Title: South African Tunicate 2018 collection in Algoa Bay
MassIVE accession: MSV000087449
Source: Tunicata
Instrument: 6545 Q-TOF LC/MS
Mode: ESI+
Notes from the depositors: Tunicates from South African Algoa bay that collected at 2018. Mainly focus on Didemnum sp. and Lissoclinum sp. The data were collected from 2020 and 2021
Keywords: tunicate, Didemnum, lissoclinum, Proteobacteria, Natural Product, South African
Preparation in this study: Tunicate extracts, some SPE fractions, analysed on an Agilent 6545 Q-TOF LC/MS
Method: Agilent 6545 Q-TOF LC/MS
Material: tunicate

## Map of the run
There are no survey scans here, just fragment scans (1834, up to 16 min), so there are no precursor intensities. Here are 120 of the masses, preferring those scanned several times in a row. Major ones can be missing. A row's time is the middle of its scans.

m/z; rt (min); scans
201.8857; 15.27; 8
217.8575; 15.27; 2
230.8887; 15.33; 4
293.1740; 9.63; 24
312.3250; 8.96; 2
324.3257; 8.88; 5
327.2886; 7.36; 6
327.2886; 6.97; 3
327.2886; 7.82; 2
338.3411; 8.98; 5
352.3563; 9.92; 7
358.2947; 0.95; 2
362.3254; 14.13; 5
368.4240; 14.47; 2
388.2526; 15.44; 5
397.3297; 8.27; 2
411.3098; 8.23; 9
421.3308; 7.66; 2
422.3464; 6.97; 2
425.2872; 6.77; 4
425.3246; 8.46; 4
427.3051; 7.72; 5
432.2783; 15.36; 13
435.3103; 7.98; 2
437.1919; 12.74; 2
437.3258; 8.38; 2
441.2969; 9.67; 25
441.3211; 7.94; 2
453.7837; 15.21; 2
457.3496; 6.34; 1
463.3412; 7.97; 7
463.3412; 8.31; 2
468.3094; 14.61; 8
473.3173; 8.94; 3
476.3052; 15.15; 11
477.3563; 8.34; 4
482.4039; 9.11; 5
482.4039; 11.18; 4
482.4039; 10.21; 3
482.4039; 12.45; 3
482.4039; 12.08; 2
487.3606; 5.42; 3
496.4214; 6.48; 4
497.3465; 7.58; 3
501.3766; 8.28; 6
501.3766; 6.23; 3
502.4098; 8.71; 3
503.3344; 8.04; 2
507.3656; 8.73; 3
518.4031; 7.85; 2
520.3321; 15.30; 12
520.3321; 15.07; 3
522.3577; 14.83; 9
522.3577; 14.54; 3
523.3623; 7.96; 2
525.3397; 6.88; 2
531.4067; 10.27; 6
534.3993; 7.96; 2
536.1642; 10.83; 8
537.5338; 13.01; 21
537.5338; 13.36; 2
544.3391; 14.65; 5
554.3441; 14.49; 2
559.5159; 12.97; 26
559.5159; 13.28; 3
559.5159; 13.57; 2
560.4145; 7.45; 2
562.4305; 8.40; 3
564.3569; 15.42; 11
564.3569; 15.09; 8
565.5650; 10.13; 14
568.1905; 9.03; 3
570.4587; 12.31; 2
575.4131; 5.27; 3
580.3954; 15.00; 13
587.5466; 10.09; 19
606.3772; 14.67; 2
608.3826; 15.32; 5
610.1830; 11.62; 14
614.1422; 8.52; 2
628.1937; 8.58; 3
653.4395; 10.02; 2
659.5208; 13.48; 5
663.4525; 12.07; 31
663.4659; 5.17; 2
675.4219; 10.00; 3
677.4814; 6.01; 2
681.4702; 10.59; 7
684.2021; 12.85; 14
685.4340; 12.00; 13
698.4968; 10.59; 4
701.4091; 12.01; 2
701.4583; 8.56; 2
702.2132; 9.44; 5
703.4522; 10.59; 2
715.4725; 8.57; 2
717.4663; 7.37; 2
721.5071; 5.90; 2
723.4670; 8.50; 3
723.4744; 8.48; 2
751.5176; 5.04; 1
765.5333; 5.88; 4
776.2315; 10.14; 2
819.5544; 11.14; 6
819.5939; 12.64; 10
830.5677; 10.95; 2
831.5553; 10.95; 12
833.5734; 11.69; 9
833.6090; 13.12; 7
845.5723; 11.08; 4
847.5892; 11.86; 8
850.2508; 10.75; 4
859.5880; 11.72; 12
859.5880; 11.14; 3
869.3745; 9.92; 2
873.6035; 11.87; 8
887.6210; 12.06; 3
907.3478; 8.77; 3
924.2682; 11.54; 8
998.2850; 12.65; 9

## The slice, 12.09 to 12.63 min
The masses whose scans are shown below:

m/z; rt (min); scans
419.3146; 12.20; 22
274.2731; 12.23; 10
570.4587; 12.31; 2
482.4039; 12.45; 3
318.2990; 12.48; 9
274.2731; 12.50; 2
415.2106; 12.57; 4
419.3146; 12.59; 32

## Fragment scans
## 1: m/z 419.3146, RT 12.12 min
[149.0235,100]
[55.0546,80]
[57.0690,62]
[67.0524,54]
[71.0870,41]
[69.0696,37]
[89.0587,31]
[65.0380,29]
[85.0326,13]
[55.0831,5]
C26H43O4+; most likely C26H42O4 as [M+H]+. No structure assigned. Confidence 0.95.
Fragment ions: m/z 55.0546 C4H7+ | m/z 57.0690 C4H9+ | m/z 65.0380 C5H5+ | m/z 69.0696 C5H9+ | m/z 149.0235 C8H5O3+

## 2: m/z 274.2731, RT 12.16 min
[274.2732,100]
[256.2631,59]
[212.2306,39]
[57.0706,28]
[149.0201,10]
The ion is C16H36NO2+. Confidence 0.93.
Fragment ions: m/z 57.0706 C4H9+ | m/z 256.2631 C16H34NO+ loss of H2O | m/z 274.2732 precursor

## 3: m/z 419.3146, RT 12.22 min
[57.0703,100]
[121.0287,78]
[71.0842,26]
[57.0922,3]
[M+H]+ of C26H42O4; a weak lead is Diisononyl phthalate, CC(C)CCCCCCOC(=O)c1ccccc1C(=O)OCCCCCCC(C)C or something close to it. Confidence 0.53.
Fragment ions: m/z 57.0703 C4H9+ | m/z 121.0287 C7H5O2+
Chance of each structure for C26H42O4 [M+H]+: Diisononyl phthalate, CC(C)CCCCCCOC(=O)c1ccccc1C(=O)OCCCCCCC(C)C 0.37 | methyl 3-(4-hexadecoxyphenyl)-3-oxopropanoate, CCCCCCCCCCCCCCCCOc1ccc(C(=O)CC(=O)OC)cc1 0.04 | Bis(3,5,5-trimethylhexyl) phthalate, CC(CCOC(=O)c1ccccc1C(=O)OCCC(C)CC(C)(C)C)CC(C)(C)C 0.03 | other 0.56

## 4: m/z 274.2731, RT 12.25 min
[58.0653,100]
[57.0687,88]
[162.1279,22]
C16H36NO2+; most likely C16H35NO2 as [M+H]+. No structure assigned.

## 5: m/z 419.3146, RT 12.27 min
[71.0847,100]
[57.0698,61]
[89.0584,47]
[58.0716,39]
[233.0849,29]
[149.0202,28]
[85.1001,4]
The ion is C26H43O4+. Confidence 0.95.
Fragment ions: m/z 57.0698 C4H9+ | m/z 71.0847 C5H11+
Chance of each structure for C26H42O4 [M+H]+: Bis(3,5,5-trimethylhexyl) phthalate, CC(CCOC(=O)c1ccccc1C(=O)OCCC(C)CC(C)(C)C)CC(C)(C)C 0.27 | Diisononyl phthalate, CC(C)CCCCCCOC(=O)c1ccccc1C(=O)OCCCCCCC(C)C 0.18 | other 0.55

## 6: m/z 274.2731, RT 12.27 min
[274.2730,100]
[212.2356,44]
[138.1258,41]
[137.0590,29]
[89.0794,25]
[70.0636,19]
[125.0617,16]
The ion is C16H36NO2+. This scan alone may not settle the call.

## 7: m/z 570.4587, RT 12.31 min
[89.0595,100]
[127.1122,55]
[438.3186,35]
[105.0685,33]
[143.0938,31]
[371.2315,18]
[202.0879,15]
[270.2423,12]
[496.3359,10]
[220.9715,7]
Low-mass fragments fit 127.1122 C8H15O+, 89.0595 C4H9O2+. Possible markers: 89.0595 (polyethylene glycol unit).

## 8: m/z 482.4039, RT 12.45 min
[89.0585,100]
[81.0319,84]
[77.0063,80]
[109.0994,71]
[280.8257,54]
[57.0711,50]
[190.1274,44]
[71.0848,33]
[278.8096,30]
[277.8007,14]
Ion formula probably C25H56NO7+. This scan alone may not settle the call. Much of the strong signal is not assigned to this ion.

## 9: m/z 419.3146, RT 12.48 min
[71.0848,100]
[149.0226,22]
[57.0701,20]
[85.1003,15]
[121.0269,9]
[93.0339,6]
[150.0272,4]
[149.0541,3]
Diisononyl phthalate, C26H42O4, [M+H]+, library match (level 2). SMILES CC(C)CCCCCCOC(=O)c1ccccc1C(=O)OCCCCCCC(C)C No standard was run, so an isomer is possible. Compound class: Benzenoids / Benzene and substituted derivatives.
Fragment ions: m/z 57.0701 C4H9+ | m/z 71.0848 C5H11+ | m/z 85.1003 C6H13+ | m/z 149.0226 C8H5O3+

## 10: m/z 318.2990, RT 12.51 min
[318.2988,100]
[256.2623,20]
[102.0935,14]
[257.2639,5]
Ion formula probably C18H40NO3+. Confidence 0.64.
Fragment ions: m/z 256.2623 C16H34NO+ loss of C2H6O2 | m/z 318.2988 precursor

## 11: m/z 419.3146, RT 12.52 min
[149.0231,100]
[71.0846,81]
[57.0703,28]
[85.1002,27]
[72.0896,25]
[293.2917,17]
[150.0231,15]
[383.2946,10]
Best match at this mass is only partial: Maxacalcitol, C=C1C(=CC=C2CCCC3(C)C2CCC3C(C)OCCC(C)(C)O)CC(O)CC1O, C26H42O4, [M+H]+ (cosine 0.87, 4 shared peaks). Tentative formulas, best first: C26H43O4+ 0.82. Assuming C26H43O4+: fragments: 383.2946 C26H39O2+, 149.0231 C8H5O3+, 85.1002 C6H13+, 71.0846 C5H11+, 57.0703 C4H9+.

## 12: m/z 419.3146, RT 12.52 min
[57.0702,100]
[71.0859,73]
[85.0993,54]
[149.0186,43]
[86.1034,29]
[M+H]+ of C26H42O4; a weak lead is Diisononyl phthalate, CC(C)CCCCCCOC(=O)c1ccccc1C(=O)OCCCCCCC(C)C or something close to it. Confidence 0.53. Likely class: Benzene and substituted derivatives.
Fragment ions: m/z 57.0702 C4H9+ | m/z 71.0859 C5H11+
Chance of each structure for C26H42O4 [M+H]+: Diisononyl phthalate, CC(C)CCCCCCOC(=O)c1ccccc1C(=O)OCCCCCCC(C)C 0.49 | Bis(3,5,5-trimethylhexyl) phthalate, CC(CCOC(=O)c1ccccc1C(=O)OCCC(C)CC(C)(C)C)CC(C)(C)C 0.14 | other 0.37

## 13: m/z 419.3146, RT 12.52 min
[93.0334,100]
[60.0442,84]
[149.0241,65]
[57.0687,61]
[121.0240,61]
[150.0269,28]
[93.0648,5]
The ion is C26H43O4+. This scan alone may not settle the call.

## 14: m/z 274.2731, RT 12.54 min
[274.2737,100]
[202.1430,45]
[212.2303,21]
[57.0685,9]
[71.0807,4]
Ion formula probably C16H36NO2+.

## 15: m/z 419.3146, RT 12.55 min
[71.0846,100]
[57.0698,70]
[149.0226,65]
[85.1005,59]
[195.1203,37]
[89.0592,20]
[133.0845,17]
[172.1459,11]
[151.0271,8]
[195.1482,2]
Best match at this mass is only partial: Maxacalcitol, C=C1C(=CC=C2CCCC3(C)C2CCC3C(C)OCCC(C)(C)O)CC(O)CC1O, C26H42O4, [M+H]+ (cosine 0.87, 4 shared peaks). Low-mass fragments fit 89.0592 C4H9O2+, 85.1005 C6H13+, 71.0846 C5H11+, 57.0698 C4H9+. Possible markers: 89.0592 (polyethylene glycol unit).

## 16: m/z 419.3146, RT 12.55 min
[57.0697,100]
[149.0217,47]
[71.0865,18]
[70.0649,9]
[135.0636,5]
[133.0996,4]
C26H43O4+; most likely C26H42O4 as [M+H]+. No structure assigned. Confidence 0.78. Likely class: Benzene and substituted derivatives. This scan alone may not settle the call.
Fragment ions: m/z 57.0697 C4H9+

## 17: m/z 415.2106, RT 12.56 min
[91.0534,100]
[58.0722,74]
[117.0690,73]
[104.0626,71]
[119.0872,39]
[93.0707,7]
C24H31O6+; most likely C24H30O6 as [M+H]+. No structure assigned. Confidence 0.74.
Fragment ions: m/z 91.0534 C7H7+ | m/z 93.0707 C7H9+ | m/z 104.0626 C8H8+• | m/z 117.0690 C9H9+

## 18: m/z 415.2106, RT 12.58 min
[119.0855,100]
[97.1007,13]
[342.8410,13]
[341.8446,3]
Ion formula probably C24H31O6+. Confidence 0.62.
Fragment ions: m/z 97.1007 C7H13+ | m/z 119.0855 C9H11+

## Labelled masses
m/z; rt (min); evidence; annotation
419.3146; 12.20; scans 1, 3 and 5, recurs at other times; tentatively Diisononyl phthalate or an isomer, C26H42O4 [M+H]+, usually a lab contaminant (perhaps background, or a peak's tail)
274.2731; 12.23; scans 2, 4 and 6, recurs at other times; probably C16H35NO2 [M+H]+ (perhaps background, or a peak's tail)
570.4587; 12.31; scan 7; no label
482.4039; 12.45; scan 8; tentatively C25H56NO7+ (the spectrum may be mixed)
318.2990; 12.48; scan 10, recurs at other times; tentatively C18H40NO3+ (perhaps background, or a peak's tail)
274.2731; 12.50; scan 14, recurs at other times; tentatively C16H36NO2+ (perhaps background, or a peak's tail)
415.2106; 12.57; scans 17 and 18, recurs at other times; probably C24H30O6 [M+H]+ (perhaps background, or a peak's tail)
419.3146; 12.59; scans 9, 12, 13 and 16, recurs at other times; putatively Diisononyl phthalate or an isomer, C26H42O4 [M+H]+, usually a lab contaminant (perhaps background, or a peak's tail)